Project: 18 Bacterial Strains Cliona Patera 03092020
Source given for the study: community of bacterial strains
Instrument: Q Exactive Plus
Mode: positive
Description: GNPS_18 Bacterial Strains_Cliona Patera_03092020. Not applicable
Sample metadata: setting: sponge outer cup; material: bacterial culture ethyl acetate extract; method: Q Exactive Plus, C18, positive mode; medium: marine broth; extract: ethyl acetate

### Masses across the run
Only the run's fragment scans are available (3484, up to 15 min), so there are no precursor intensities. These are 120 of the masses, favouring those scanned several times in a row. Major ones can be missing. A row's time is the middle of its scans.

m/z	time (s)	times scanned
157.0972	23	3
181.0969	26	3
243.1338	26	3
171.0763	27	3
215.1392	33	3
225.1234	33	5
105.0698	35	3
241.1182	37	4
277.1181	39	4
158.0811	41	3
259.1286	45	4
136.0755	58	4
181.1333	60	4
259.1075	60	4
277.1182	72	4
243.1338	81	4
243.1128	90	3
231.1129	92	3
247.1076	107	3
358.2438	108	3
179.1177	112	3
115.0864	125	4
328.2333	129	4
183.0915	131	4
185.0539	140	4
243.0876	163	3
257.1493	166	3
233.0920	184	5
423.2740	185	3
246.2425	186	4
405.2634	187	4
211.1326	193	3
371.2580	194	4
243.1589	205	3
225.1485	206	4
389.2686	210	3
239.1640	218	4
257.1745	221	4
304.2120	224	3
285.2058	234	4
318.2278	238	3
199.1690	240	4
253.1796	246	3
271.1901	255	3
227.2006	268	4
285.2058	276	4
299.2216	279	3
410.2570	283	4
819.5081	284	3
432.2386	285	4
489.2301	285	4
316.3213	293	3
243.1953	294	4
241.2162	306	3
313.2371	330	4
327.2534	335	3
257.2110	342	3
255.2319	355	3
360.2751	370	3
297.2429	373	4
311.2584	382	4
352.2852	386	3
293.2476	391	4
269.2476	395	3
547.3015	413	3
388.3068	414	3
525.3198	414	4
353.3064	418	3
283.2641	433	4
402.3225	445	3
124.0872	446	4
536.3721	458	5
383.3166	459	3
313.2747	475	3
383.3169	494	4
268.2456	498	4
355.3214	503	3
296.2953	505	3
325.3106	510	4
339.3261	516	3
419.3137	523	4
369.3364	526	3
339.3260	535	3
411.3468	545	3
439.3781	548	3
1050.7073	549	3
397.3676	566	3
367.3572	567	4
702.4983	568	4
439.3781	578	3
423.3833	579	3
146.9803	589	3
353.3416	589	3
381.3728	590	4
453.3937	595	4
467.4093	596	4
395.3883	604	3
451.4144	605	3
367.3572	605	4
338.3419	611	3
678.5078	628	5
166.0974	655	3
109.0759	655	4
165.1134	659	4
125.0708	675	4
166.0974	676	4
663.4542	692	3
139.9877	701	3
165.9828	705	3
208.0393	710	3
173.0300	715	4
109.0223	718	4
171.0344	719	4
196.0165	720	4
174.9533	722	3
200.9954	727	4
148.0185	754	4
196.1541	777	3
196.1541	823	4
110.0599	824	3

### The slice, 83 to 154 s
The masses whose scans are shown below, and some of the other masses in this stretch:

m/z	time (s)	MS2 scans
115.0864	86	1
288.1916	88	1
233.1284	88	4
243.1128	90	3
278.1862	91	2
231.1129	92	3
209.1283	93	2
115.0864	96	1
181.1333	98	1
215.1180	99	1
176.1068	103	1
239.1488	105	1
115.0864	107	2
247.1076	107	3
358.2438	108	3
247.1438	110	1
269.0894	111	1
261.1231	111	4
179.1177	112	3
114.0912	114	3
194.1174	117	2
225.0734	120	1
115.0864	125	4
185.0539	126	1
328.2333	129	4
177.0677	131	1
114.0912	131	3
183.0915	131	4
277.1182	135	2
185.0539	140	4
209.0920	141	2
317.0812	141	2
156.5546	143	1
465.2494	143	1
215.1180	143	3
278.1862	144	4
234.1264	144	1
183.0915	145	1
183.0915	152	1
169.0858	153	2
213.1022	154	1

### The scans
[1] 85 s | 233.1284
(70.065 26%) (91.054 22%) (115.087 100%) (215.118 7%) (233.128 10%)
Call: Ion formula C13H17N2O2+; adduct and structure open. Confidence 1.00.
Peaks: 70.065 = C4H8N+ | 91.054 = C7H7+ | 115.087 = C5H11N2O+ | 215.118 = C13H15N2O+ | 233.128 = precursor

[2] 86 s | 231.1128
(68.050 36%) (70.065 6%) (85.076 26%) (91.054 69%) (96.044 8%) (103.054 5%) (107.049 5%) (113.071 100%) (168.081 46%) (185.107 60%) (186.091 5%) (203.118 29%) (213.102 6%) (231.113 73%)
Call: Ion formula C13H15N2O2+; adduct and structure open. Confidence 0.99.
Peaks: 68.050 = C4H6N+ | 70.065 = C4H8N+ | 85.076 = C4H9N2+ | 91.054 = C7H7+ | 96.044 = C5H6NO+ | 103.054 = C8H7+ | 107.049 = C7H7O+ | 113.071 = C5H9N2O+ | 168.081 = C12H10N+ | 185.107 = C12H13N2+ | 186.091 = C12H12NO+ | 203.118 = C12H15N2O+ | 213.102 = C13H13N2O+ | 231.113 = precursor

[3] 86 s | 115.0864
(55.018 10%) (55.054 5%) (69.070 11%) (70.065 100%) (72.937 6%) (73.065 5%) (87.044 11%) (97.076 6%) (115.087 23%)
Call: Ion formula C5H11N2O+; adduct and structure open. Confidence 1.00. Likely class: Carboxylic acids and derivatives. May be an in-source fragment.
Peaks: 55.018 = C3H3O+ | 55.054 = C4H7+ | 70.065 = C4H8N+ | 73.065 = C4H9O+ | 97.076 = C5H9N2+ | 115.087 = precursor

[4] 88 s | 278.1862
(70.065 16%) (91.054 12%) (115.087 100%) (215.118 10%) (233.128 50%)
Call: C15H24N3O2+ fits the precursor's mass; [M+H]+ of C15H23N3O2. Structure not assigned.
Peaks: 70.065 = C4H8N+ | 91.054 = C7H7+ | 115.087 = C5H11N2O+ | 215.118 = C13H15N2O+ | 233.128 = C13H17N2O2+

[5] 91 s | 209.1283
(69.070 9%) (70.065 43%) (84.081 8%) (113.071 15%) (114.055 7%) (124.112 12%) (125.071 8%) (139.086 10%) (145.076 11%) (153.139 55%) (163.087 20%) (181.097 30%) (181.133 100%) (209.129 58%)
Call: Ion formula C11H17N2O2+; adduct and structure open. Confidence 0.93.
Peaks: 69.070 = C5H9+ | 70.065 = C4H8N+ | 84.081 = C5H10N+ | 113.071 = C5H9N2O+ | 114.055 = C5H8NO2+ | 124.112 = C8H14N+ | 125.071 = C6H9N2O+ | 139.086 = C7H11N2O+ | 145.076 = C9H9N2+ | 153.139 = C9H17N2+ | 163.087 = C9H11N2O+ | 181.097 = C9H13N2O2+ | 181.133 = C10H17N2O+ | 209.129 = precursor

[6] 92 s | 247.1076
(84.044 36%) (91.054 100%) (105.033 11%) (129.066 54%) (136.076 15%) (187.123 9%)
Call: Antineoplaston A10, C13H14N2O3, [M+H]+, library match (level 2). SMILES O=C1CCC(NC(=O)Cc2ccccc2)C(=O)N1. Compound class: Carboxylic acids and derivatives.
Peaks: 84.044 = C4H6NO+ | 91.054 = C7H7+ benzyl/tropylium | 129.066 = C5H9N2O2+ (*NC1CCC(=O)NC1=O) | 136.076 = C8H10NO+ (*NC(=O)Cc1ccccc1)

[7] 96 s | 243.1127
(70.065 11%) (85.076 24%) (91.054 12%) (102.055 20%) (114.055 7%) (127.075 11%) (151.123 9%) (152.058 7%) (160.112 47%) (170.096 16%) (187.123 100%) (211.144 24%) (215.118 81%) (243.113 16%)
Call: Ion formula C14H15N2O2+; adduct and structure open. Confidence 0.99.
Peaks: 70.065 = C4H8N+ | 85.076 = C4H9N2+ | 91.054 = C7H7+ | 102.055 = C4H8NO2+ | 114.055 = C5H8NO2+ | 127.075 = C7H11O2+ | 160.112 = C11H14N+ | 170.096 = C12H12N+ | 187.123 = C12H15N2+ | 215.118 = C13H15N2O+ | 243.113 = precursor
Ranked candidates: cyclo(6,7-en-Pro-Phe), O=C1NC(Cc2ccccc2)C(=O)N2CCC=C12 as [M+H]+: 0.35 | 3S-hydroxylcyclo(S-Pro-S-Phe), O=C1NC(Cc2ccccc2)C(=O)N2C(O)CCC12 as [M+H-H2O]+: 0.04 | something else: 0.61

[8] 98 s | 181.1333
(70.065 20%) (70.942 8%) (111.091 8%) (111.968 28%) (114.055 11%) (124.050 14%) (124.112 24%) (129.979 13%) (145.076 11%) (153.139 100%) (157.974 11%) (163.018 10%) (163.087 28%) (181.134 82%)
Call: Best ion formula, uncertain: C10H17N2O+. Confidence 0.59.
Peaks: 70.065 = C4H8N+ | 111.091 = C6H11N2+ | 124.112 = C8H14N+ | 153.139 = C9H17N2+ | 181.134 = precursor

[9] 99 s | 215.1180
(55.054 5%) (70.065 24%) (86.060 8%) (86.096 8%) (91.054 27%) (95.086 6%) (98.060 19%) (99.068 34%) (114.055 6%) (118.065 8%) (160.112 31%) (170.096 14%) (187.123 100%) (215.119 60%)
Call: Ion formula C13H15N2O+; adduct and structure open. Confidence 0.99.
Peaks: 55.054 = C4H7+ | 70.065 = C4H8N+ | 86.060 = C4H8NO+ | 91.054 = C7H7+ | 95.086 = C7H11+ | 98.060 = C5H8NO+ | 118.065 = C8H8N+ | 160.112 = C11H14N+ | 170.096 = C12H12N+ | 187.123 = C12H15N2+ | 215.119 = precursor

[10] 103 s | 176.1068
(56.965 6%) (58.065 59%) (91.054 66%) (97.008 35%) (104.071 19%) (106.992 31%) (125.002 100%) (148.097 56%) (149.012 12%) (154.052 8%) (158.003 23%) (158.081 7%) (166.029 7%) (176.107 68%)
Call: Best ion formula, uncertain: C11H14NO+. Much of the strong signal is not assigned to this ion.

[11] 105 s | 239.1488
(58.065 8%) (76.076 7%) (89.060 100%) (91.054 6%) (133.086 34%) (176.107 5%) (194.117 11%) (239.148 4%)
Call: Ion formula C10H23O6+; adduct and structure open. Confidence 1.00. Likely class: Organooxygen compounds. May be an in-source fragment.
Peaks: 89.060 = C4H9O2+ | 91.054 = C7H7+ | 133.086 = C6H13O3+ | 239.148 = precursor

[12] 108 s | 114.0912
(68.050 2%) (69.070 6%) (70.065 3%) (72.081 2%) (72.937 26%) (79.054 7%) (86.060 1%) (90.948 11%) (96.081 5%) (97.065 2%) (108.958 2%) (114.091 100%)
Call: Ion formula C6H12NO+; adduct and structure open. May be an in-source fragment.

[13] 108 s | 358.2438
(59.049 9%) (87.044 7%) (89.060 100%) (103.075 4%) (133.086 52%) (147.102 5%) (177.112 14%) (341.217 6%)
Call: Likely formula C15H32O8 ([M+NH4]+, ion C15H36NO8+). Confidence 1.00. Likely class: Organooxygen compounds.
Peaks: 59.049 = C3H7O+ | 87.044 = C4H7O2+ | 89.060 = C4H9O2+ | 103.075 = C5H11O2+ | 133.086 = C6H13O3+ | 147.102 = C7H15O3+ | 177.112 = C8H17O4+ | 341.217 = C15H33O8+

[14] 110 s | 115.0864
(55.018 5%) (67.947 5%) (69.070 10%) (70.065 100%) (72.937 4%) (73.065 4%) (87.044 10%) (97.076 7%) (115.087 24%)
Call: Ion formula C5H11N2O+; adduct and structure open. May be an in-source fragment. Confidence 1.00.
Peaks: 55.018 = C3H3O+ | 70.065 = C4H8N+ | 73.065 = C4H9O+ | 97.076 = C5H9N2+ | 115.087 = precursor

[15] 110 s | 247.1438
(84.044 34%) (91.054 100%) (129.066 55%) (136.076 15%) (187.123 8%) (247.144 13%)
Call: Best ion formula, uncertain: C14H19N2O2+. Confidence 0.75.
Peaks: 84.044 = C4H6NO+ | 91.054 = C7H7+ | 129.066 = C5H9N2O2+ | 136.076 = C8H10NO+ | 187.123 = C12H15N2+ | 247.144 = precursor

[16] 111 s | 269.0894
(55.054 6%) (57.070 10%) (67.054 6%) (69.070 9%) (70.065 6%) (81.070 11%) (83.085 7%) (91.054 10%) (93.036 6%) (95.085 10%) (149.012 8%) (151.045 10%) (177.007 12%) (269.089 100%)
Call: This mass peaks at the same time as that of scan 6, and the two masses fit one molecule, C13H14N2O3, as [M+H]+ there and [M+Na]+ here. So this ion is probably C13H14N2NaO3+.
Peaks: 55.054 = C4H7+ | 57.070 = C4H9+ | 67.054 = C5H7+ | 69.070 = C5H9+ | 70.065 = C4H8N+ | 81.070 = C6H9+ | 83.085 = C6H11+ | 91.054 = C7H7+ | 95.085 = C7H11+ | 269.089 = precursor

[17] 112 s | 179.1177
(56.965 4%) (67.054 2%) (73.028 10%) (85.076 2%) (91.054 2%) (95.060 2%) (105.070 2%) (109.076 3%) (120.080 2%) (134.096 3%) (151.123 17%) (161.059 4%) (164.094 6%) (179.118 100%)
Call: Best ion formula, uncertain: C10H15N2O+. Confidence 0.70.
Peaks: 67.054 = C5H7+ | 85.076 = C4H9N2+ | 91.054 = C7H7+ | 95.060 = C5H7N2+ | 105.070 = C8H9+ | 109.076 = C6H9N2+ | 120.080 = C8H10N+ | 134.096 = C9H12N+ | 151.123 = C9H15N2+ | 164.094 = C9H12N2O+• | 179.118 = precursor

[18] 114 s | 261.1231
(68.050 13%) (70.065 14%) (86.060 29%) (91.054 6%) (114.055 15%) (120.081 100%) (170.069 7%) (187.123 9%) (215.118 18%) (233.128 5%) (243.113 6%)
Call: Tentative: cyclo(-L-Phe-D-6-Hyp) (C14H16N2O3, [M+H]+), c1ccccc1CC1NC(=O)C2(O)CCCN2C1=O, or a close isomer. Ambiguous: cyclo(Phe-4-Hyp) (O=C1NC(Cc2ccccc2)C(=O)N2CC(O)CC12) fits too. Class: Organic acids and derivatives / Carboxylic acids and derivatives.
Peaks: 68.050 = C4H6N+ | 70.065 = C4H8N+ | 86.060 = C4H8NO+ | 91.054 = C7H7+ | 114.055 = C5H8NO2+ | 120.081 = C8H10N+ | 187.123 = C12H15N2+ | 215.118 = C13H15N2O+

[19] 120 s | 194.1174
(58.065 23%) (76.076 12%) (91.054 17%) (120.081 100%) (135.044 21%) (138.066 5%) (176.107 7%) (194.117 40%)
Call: Ion formula C11H16NO2+; adduct and structure open. May be an in-source fragment. Confidence 1.00.
Peaks: 58.065 = C3H8N+ | 76.076 = C3H10NO+ | 91.054 = C7H7+ | 120.081 = C8H10N+ | 135.044 = C8H7O2+ | 176.107 = C11H14NO+ | 194.117 = precursor

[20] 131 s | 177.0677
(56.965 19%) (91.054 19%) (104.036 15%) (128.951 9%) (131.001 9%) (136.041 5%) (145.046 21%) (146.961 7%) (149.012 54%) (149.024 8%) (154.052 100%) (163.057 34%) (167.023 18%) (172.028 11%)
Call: Reads as calcium adduct ion (CaC6H14N2Na+). Confidence 0.50.

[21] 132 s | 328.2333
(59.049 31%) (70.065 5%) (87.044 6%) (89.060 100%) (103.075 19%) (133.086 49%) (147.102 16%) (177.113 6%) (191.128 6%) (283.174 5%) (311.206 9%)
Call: Likely formula C14H30O7 ([M+NH4]+, ion C14H34NO7+). Confidence 0.97. Likely class: Organooxygen compounds.
Peaks: 59.049 = C3H7O+ | 87.044 = C4H7O2+ | 89.060 = C4H9O2+ | 103.075 = C5H11O2+ | 133.086 = C6H13O3+ | 147.102 = C7H15O3+ | 177.113 = C8H17O4+ | 283.174 = C12H27O7+ | 311.206 = C14H31O7+
Ranked candidates for C14H30O7 [M+NH4]+: OCCCOCCOCCOCCOCCOCCCO: 0.10 | OCCCOCCCOCCOCCOCCOCCO (in silico): 0.05 | CC(O)COC(C)COCCOCCOCCOCCO (in silico): 0.04 | something else: 0.81

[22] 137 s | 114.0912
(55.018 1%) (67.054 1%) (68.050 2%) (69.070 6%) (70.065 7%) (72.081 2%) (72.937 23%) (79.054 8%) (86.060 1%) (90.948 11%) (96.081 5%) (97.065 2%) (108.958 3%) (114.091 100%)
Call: Best ion formula, uncertain: C6H12NO+. May be an in-source fragment.

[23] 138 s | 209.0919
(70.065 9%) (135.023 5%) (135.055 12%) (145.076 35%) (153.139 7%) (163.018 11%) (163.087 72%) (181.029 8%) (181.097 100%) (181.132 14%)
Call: Likely formula C10H12N2O3 ([M+H]+, ion C10H13N2O3+). Confidence 0.96.
Peaks: 70.065 = C4H8N+ | 135.055 = C7H7N2O+ | 145.076 = C9H9N2+ | 163.087 = C9H11N2O+ | 181.097 = C9H13N2O2+
Ranked candidates for C10H12N2O3 [M+H]+: 6-(3-hydroxypyrrolidin-1-yl)pyridine-2-carboxylic acid, O=C(O)c1cccc(N2CCC(O)C2)n1: 0.26 | something else: 0.74

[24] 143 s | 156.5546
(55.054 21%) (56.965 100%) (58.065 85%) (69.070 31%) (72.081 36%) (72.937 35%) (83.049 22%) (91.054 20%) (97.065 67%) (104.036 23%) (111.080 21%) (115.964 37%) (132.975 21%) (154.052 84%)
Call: No confident formula. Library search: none.

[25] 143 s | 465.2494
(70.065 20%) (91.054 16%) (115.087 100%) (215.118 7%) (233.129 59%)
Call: Ion formula C26H33N4O4+; adduct and structure open. Confidence 0.98. Likely class: Carboxylic acids and derivatives.
Peaks: 70.065 = C4H8N+ | 91.054 = C7H7+ | 115.087 = C5H11N2O+ | 215.118 = C13H15N2O+ | 233.129 = C13H17N2O2+

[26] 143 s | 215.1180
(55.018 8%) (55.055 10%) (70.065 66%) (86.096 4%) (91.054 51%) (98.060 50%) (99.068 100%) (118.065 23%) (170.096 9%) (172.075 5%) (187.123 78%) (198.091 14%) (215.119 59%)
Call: Ion formula C13H15N2O+; adduct and structure open. Confidence 0.99.
Peaks: 55.018 = C3H3O+ | 55.055 = C4H7+ | 70.065 = C4H8N+ | 91.054 = C7H7+ | 98.060 = C5H8NO+ | 118.065 = C8H8N+ | 170.096 = C12H12N+ | 172.075 = C11H10NO+ | 187.123 = C12H15N2+ | 198.091 = C13H12NO+ | 215.119 = precursor

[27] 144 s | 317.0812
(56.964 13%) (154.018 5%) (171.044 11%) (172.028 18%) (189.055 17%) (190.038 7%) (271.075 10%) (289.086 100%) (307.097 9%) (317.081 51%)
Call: Best ion formula, uncertain: C20H13O4+. Confidence 0.53.
Peaks: 171.044 = C11H7O2+ | 271.075 = C19H11O2+ | 289.086 = C19H13O3+ | 317.081 = precursor

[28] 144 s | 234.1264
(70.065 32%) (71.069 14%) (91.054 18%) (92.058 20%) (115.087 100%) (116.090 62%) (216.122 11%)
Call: Low-mass fragments fit 115.087 C5H11N2O+, 91.054 C7H7+, 70.065 C4H8N+. Commonly read as 91.054 (benzyl or tropylium), 70.065 (proline immonium), though other structures fit. No confident formula. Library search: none.

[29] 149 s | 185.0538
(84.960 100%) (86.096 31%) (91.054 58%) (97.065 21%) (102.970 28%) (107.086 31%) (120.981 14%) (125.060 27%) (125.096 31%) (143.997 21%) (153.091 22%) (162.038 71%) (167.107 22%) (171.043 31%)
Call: No confident formula. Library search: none.

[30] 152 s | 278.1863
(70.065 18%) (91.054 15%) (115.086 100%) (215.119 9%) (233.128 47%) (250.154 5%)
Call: Precursor loses C2H7N to 233.128. Candidate ion formulas, none certain: C15H24N3O2+ 0.52. Assuming C15H24N3O2+: assigned ions: 250.154 C13H20N3O2+, 233.128 C13H17N2O2+, 215.119 C13H15N2O+, 115.086 C5H11N2O+, 91.054 C7H7+, 70.065 C4H8N+. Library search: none.

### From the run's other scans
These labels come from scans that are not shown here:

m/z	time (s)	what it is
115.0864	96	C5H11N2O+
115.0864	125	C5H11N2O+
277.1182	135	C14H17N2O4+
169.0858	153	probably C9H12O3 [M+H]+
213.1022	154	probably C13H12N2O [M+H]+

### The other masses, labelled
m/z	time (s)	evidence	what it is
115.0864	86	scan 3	C5H11N2O+
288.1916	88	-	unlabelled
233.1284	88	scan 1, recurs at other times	C13H17N2O2+ (perhaps background, or a peak's tail)
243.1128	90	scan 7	C14H15N2O2+
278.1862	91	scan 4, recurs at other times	probably C15H23N3O2 [M+H]+ (perhaps background, or a peak's tail)
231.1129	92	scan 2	C13H15N2O2+
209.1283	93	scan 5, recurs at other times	C11H17N2O2+ (perhaps background, or a peak's tail)
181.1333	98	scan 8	tentatively C10H17N2O+
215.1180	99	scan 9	C13H15N2O+
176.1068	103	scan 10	tentatively C11H14NO+ (the spectrum may be mixed)
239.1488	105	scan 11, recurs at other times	C10H23O6+ (perhaps background, or a peak's tail)
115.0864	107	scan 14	C5H11N2O+
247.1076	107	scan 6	putatively Antineoplaston A10, C13H14N2O3 [M+H]+
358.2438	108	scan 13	probably C15H32O8 [M+NH4]+
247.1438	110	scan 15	tentatively C14H19N2O2+
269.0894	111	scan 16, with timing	probably [M+Na]+ of the molecule that gives 247.1076 (putatively Antineoplaston A10)
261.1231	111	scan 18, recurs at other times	tentatively cyclo(-L-Phe-D-6-Hyp) or an isomer, C14H16N2O3 [M+H]+ (perhaps background, or a peak's tail)
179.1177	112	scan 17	tentatively C10H15N2O+
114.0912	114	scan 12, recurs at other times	probably C6H12NO+ (perhaps background, or a peak's tail)
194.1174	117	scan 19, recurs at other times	C11H16NO2+ (perhaps background, or a peak's tail)
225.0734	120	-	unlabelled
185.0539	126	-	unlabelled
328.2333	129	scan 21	probably C14H30O7 [M+NH4]+, in a PEG-type series, so probably a contaminant
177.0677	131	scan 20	probably a calcium adduct ion
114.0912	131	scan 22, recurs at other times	tentatively C6H12NO+ (perhaps background, or a peak's tail)
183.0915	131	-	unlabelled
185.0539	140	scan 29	unlabelled
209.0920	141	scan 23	probably C10H12N2O3 [M+H]+
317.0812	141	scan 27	tentatively C20H13O4+
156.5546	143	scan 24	unlabelled
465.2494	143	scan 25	C26H33N4O4+
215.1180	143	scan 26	C13H15N2O+
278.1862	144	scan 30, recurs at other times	unlabelled (perhaps background, or a peak's tail)
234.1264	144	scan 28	unlabelled
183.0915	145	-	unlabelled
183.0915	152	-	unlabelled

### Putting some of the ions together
- At 107 s, 2 masses probably come from one molecule, putatively Antineoplaston A10 (C13H14N2O3): 247.1076 [M+H]+ and 269.0894 [M+Na]+.